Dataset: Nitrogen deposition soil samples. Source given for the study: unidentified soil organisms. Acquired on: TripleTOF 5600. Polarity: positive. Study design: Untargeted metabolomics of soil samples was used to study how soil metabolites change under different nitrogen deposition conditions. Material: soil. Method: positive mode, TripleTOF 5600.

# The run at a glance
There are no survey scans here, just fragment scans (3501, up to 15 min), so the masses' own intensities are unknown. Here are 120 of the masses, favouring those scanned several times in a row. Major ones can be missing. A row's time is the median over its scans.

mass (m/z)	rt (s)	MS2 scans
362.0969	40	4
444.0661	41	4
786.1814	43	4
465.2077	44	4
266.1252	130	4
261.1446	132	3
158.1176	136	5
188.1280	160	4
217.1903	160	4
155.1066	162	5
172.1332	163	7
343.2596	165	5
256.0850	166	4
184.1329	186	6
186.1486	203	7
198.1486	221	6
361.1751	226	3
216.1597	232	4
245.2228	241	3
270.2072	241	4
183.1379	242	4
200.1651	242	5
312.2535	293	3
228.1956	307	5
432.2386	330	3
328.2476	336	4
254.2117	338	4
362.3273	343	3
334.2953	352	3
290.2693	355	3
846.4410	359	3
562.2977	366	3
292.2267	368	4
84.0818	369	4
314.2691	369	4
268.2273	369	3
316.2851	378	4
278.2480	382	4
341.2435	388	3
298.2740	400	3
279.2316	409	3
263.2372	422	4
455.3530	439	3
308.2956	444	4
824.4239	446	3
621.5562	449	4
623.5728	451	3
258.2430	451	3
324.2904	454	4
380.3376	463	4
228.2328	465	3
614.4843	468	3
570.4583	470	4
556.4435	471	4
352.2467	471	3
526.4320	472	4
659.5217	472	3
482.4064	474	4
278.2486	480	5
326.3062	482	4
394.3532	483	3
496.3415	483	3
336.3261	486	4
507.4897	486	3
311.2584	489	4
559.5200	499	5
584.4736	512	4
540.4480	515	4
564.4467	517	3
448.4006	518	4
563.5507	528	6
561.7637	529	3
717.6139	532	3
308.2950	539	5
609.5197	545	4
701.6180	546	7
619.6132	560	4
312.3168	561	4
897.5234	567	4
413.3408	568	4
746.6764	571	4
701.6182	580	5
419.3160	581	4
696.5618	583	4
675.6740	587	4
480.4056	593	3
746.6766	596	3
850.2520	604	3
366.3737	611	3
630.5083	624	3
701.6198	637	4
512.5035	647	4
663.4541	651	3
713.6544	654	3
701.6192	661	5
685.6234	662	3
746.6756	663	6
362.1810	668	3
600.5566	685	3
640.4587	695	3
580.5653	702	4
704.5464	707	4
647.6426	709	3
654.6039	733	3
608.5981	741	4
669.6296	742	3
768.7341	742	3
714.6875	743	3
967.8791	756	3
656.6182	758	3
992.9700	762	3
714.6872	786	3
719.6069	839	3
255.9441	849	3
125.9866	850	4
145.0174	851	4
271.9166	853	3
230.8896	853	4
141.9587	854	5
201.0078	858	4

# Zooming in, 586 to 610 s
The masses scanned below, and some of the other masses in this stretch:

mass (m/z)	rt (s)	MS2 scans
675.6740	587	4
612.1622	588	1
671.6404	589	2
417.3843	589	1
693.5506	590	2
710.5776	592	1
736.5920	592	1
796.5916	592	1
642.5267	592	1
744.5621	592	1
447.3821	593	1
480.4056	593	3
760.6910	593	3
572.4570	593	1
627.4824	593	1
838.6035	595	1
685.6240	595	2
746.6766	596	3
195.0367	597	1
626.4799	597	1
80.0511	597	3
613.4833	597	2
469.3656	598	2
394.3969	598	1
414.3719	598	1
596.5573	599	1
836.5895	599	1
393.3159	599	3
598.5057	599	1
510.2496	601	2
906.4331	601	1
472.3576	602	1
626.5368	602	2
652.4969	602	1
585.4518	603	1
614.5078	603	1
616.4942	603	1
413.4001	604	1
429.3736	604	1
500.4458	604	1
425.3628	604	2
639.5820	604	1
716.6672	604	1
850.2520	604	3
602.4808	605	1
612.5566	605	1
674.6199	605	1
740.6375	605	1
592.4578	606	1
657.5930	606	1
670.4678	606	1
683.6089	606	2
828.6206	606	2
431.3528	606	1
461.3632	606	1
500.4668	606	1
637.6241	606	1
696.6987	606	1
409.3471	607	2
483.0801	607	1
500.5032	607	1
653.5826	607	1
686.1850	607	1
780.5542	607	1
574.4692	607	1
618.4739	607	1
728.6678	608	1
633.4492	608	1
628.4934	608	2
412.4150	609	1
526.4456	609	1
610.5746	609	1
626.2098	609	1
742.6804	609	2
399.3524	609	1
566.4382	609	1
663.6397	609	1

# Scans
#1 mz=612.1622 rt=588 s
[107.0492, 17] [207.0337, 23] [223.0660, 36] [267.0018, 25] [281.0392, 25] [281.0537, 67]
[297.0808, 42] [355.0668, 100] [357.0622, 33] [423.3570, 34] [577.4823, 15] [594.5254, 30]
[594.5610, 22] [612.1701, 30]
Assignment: No formula scored well. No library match.

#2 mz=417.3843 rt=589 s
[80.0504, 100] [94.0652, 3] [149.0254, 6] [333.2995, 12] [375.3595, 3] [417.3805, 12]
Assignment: Composition C27H49N2O+; not identified further.
Peak formulas, by exact mass:
  80.0504 C5H6N+
  417.3805 C27H49N2O+ (precursor)

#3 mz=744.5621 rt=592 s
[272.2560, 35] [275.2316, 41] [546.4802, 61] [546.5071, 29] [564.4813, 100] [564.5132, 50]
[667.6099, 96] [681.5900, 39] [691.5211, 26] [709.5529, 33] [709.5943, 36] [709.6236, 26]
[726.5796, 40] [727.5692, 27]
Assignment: Tentatively the lipid HexCer 35:2;O4 (C41H77NO10, [M+H]+).

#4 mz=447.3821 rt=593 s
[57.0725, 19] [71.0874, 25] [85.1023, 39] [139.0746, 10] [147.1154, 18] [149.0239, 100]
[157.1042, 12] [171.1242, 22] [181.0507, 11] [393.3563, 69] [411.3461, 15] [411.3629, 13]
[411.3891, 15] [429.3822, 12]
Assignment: Ion formula probably C29H51O3+.

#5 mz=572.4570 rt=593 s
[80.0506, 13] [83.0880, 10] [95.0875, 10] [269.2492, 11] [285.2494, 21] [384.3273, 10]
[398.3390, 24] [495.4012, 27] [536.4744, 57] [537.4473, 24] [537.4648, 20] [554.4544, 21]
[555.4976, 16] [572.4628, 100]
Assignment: Small ions: 80.0506 C5H6N+. No formula scored well. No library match.

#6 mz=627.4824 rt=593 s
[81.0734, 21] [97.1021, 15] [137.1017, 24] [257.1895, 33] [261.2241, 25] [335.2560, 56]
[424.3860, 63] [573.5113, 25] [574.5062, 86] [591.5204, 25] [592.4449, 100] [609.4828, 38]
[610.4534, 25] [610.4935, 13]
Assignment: Ion formula probably C39H64NO5+. The selected precursor is its M+1 isotope peak.

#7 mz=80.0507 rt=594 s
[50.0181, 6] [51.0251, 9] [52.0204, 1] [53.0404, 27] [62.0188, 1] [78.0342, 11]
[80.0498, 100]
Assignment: Composition C5H6N+; not identified further.

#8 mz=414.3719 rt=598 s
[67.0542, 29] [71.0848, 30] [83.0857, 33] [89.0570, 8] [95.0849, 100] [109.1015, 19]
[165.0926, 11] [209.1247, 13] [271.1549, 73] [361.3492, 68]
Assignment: Small ions: 109.1015 C8H13+, 83.0857 C6H11+, 71.0848 C5H11+, 67.0542 C5H7+. No formula scored well. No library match.

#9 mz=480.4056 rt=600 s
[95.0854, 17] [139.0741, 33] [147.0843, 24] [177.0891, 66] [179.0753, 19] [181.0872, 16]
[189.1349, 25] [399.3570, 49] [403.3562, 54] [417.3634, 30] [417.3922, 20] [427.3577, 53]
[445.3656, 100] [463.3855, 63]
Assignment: Ion formula probably C29H54NO4+.

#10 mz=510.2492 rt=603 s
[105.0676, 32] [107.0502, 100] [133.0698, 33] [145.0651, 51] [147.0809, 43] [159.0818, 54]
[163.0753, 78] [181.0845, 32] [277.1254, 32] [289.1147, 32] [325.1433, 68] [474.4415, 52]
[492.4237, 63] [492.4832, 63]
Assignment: Small ions: 107.0502 C7H7O+. No formula scored well. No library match.

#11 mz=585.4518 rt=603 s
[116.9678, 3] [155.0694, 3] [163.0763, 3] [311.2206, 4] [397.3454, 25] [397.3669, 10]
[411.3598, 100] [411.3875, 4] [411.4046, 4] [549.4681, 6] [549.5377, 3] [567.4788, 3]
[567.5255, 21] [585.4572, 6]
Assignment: Ion formula probably C37H61O5+. Another ion of the same compound would help confirm this.

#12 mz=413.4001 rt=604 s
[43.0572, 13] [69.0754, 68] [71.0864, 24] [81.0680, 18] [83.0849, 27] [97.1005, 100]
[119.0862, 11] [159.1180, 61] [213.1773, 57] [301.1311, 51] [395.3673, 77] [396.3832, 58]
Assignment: Small ions: 159.1180 C12H15+, 119.0862 C9H11+, 97.1005 C7H13+, 83.0849 C6H11+, 71.0864 C5H11+. No formula scored well. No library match.

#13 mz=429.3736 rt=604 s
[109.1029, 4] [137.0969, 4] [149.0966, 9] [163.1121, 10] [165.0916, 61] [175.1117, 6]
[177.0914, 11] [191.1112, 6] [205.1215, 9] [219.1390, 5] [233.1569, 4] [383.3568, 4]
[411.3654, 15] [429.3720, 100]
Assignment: Composition C29H49O2+; not identified further. Likely class: Prenol lipids.
Peak formulas, by exact mass:
  137.0969 C9H13O+
  149.0966 C10H13O+
  163.1121 C11H15O+
  165.0916 C10H13O2+
  175.1117 C12H15O+
  177.0914 C11H13O2+
  205.1215 C13H17O2+
  219.1390 C14H19O2+
  411.3654 C29H47O+ loss of H2O
  429.3720 C29H49O2+ (precursor)

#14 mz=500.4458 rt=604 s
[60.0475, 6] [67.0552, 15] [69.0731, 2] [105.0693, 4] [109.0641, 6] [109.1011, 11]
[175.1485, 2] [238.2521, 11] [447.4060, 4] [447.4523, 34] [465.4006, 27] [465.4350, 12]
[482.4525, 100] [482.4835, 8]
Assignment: Small ions: 109.1011 C8H13+, 67.0552 C5H7+. No formula scored well. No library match.

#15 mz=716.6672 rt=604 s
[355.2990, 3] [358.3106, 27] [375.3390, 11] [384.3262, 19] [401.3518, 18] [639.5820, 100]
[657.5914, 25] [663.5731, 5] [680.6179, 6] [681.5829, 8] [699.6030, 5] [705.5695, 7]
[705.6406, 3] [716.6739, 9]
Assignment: Mass differences fit C3H9N to 657.5914. Tentative formulas, best first: C45H86N3O3+ 0.56; C43H91NO4P+ 0.17. The first would be C45H85N3O3 as [M+H]+. If C45H86N3O3+: assigned product ions: 657.5914 C42H77N2O3+, 639.5820 C42H75N2O2+, 401.3518 C26H45N2O+, 384.3262 C26H42NO+, 375.3390 C24H43N2O+, 358.3106 C24H40NO+. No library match.

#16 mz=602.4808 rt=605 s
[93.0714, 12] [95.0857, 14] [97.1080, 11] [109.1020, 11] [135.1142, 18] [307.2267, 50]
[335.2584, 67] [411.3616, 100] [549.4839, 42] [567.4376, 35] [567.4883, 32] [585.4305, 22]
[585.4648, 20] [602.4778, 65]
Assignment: The fragments point to diacylglycerol: DG 16:3_18:3, C37H60O5, [M+NH4]+.
Peak formulas, by exact mass:
  95.0857 C7H11+
  109.1020 C8H13+
  307.2267 C19H31O3+
  335.2584 C21H35O3+
  411.3616 C29H47O+ loss of C8H17NO4
  602.4778 C37H64NO5+ (precursor)

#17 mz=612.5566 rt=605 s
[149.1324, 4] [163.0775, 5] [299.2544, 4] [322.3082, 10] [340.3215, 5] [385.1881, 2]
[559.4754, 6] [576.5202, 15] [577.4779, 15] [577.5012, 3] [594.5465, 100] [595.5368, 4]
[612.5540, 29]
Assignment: Probably Cer 37:1;O4, C37H73NO5, as [M+H]+.
Peak formulas, by exact mass:
  340.3215 C21H42NO2+
  594.5465 C37H72NO4+ loss of H2O
  612.5540 C37H74NO5+ (precursor)

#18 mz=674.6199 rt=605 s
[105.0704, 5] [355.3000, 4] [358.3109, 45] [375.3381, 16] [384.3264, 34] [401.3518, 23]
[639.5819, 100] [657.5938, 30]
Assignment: Ion formula probably C42H80N3O3+. Another ion of the same compound would help confirm this.
Peak formulas, by exact mass:
  105.0704 C8H9+
  358.3109 C24H40NO+
  375.3381 C24H43N2O+
  401.3518 C26H45N2O+
  639.5819 C42H75N2O2+ loss of H2O + NH3
  657.5938 C42H77N2O3+ loss of NH3

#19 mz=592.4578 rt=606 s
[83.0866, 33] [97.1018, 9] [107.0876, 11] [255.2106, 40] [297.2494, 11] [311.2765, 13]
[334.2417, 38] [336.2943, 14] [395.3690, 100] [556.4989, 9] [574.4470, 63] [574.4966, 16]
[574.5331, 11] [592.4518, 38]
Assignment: Ion formula probably C35H62NO6+. Likely class: Steroids and steroid derivatives.
Peak formulas, by exact mass:
  83.0866 C6H11+
  97.1018 C7H13+
  255.2106 C19H27+
  395.3690 C29H47+ loss of C6H15NO6
  574.4470 C35H60NO5+ loss of H2O
  592.4518 C35H62NO6+ (precursor)

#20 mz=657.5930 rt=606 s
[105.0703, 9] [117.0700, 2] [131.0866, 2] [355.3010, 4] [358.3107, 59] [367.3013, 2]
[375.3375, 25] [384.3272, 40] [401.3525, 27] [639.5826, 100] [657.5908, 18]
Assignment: Ion formula probably C42H77N2O3+.
Peak formulas, by exact mass:
  105.0703 C8H9+
  355.3010 C25H39O+
  358.3107 C24H40NO+
  375.3375 C24H43N2O+
  384.3272 C26H42NO+
  401.3525 C26H45N2O+
  639.5826 C42H75N2O2+ loss of H2O
  657.5908 C42H77N2O3+ (precursor)

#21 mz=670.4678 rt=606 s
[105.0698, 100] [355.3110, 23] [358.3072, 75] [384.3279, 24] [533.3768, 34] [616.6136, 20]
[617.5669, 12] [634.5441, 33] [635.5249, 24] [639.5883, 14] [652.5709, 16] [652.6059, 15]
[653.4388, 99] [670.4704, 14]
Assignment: Ion formula probably C40H64NO7+. A better scan would help confirm this.
Peak formulas, by exact mass:
  105.0698 C8H9+
  384.3279 C26H42NO+
  653.4388 C40H61O7+ loss of NH3
  670.4704 C40H64NO7+ (precursor)

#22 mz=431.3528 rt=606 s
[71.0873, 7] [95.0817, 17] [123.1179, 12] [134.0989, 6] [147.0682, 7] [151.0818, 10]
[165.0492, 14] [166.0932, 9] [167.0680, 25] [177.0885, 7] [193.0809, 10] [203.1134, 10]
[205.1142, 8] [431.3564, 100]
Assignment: Small ions: 123.1179 C9H15+. No formula scored well. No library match.

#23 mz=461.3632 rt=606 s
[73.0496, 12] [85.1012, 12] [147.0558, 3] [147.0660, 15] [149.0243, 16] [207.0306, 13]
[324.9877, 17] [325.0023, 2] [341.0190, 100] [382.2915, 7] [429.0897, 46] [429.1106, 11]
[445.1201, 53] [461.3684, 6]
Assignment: Reads as siloxane background ion.

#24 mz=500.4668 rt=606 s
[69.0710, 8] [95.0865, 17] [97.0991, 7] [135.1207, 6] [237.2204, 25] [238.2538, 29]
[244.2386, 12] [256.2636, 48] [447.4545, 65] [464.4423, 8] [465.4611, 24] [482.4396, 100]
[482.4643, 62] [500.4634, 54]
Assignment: Small ions: 95.0865 C7H11+, 69.0710 C5H9+. No formula scored well. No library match.

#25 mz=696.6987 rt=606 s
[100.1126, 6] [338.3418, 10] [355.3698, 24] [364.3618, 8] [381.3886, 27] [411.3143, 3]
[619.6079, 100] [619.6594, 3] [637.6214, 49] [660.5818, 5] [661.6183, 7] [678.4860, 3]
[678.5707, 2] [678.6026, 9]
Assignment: Reads as inorganic or metal-containing ion.

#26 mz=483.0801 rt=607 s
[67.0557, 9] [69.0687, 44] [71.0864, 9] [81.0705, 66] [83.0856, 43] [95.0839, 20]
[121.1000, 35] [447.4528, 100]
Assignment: Small ions: 83.0856 C6H11+, 81.0705 C6H9+, 71.0864 C5H11+. No formula scored well. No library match.

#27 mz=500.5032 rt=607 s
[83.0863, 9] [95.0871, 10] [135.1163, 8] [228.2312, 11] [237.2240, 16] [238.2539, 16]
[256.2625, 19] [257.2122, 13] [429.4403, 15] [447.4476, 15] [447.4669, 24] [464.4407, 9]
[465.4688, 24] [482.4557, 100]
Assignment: Ion formula probably C31H66NO3+. Another ion of the same compound would help confirm this. Some main peaks are unassigned, so the spectrum may be mixed.

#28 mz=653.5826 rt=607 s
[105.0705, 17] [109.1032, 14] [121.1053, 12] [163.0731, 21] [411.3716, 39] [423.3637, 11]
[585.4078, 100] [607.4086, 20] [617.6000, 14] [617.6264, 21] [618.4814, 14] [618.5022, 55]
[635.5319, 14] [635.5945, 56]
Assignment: Composition C39H77N2O5+; not identified further. Another ion of the same compound would help confirm this.

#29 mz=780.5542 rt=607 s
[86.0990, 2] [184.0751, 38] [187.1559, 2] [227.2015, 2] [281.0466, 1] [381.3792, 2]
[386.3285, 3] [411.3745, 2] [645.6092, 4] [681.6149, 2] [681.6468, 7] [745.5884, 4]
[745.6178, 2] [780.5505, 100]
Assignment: [M+H]+ of PC 36:5, C44H78NO8P (rule-based lipid annotation).
Peak formulas, by exact mass:
  184.0751 C12H10NO+
  227.2015 C14H27O2+
  386.3285 C22H44NO4+
  645.6092 C42H79NO3+•
  780.5505 C44H79NO8P+ (precursor)

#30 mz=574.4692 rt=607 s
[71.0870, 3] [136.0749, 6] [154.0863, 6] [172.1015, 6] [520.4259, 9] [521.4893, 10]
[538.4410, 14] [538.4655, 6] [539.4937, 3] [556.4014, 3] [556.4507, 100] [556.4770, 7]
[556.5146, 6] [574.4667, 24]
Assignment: Ion formula probably C32H64NO7+. A better scan would help confirm this.

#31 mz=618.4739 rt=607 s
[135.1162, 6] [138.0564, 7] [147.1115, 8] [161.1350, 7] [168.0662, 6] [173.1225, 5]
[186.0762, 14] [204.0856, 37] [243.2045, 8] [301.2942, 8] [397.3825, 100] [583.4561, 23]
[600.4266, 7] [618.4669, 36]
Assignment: Ion formula probably C37H64NO6+. A better scan would help confirm this.
Peak formulas, by exact mass:
  135.1162 C10H15+
  168.0662 C8H10NO3+
  186.0762 C8H12NO4+
  204.0856 C8H14NO5+
  397.3825 C29H49+
  618.4669 C37H64NO6+ (precursor)

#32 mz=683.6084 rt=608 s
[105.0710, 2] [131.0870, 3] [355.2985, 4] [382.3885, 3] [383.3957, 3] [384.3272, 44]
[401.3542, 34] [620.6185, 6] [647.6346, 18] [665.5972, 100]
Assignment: Mass differences fit H2O to 665.5972, HCl to 647.6346. No formula scored well. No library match.

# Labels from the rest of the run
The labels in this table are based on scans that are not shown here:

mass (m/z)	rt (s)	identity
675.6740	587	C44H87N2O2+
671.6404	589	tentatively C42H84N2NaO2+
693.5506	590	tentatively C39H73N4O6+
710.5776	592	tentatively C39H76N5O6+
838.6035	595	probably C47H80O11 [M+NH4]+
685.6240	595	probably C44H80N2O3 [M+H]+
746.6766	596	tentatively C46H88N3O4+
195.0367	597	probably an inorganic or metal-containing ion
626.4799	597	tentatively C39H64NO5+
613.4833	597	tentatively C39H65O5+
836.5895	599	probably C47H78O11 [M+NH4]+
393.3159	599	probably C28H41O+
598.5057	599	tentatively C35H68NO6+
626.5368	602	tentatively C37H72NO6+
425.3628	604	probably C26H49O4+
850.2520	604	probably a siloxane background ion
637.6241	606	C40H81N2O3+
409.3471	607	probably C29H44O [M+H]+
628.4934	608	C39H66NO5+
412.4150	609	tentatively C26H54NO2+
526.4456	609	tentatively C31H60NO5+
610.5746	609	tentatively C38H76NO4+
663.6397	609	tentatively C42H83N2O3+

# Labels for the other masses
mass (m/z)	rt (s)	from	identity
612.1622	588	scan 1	no label
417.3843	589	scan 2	C27H49N2O+
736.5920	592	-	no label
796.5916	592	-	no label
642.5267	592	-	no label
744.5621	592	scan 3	tentatively HexCer 35:2;O4, C41H77NO10 [M+H]+
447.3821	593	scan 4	tentatively C29H51O3+
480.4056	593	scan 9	tentatively C29H54NO4+
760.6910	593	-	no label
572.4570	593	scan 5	no label
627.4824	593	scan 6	perhaps an isotope peak of C39H64NO5+
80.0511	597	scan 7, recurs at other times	probably C5H6N+ (perhaps background, or a peak's tail)
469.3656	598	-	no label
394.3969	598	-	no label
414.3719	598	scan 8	no label
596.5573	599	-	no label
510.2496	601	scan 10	no label
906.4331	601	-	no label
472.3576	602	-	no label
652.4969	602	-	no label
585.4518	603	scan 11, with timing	probably [M+H]+ of the molecule that gives 602.4808 (DG 16:3_18:3)
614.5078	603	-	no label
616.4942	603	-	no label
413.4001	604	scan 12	no label
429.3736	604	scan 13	C29H49O2+
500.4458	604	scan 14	no label
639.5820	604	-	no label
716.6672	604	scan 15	no label
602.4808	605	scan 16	DG 16:3_18:3, C37H60O5 [M+NH4]+
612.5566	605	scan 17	likely Cer 37:1;O4, C37H73NO5 [M+H]+
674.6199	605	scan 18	tentatively C42H80N3O3+
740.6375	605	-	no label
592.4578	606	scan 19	tentatively C35H62NO6+
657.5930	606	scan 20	tentatively C42H77N2O3+
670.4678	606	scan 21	tentatively C40H64NO7+
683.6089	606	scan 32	no label
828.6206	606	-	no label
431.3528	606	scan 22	no label
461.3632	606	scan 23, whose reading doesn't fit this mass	no label
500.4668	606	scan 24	no label
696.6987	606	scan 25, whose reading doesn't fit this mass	no label
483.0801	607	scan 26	no label
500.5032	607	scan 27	tentatively C31H66NO3+ (the spectrum may be mixed)
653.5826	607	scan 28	probably C39H77N2O5+
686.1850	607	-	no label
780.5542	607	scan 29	PC 36:5, C44H78NO8P [M+H]+
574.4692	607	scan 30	tentatively C32H64NO7+
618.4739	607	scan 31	tentatively C37H64NO6+
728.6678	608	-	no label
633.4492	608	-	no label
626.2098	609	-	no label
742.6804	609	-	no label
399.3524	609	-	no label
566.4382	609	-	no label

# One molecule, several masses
- At 605 s, 2 masses probably come from one molecule, DG 16:3_18:3 (C37H60O5): 602.4808 [M+NH4]+ and 585.4518 [M+H]+.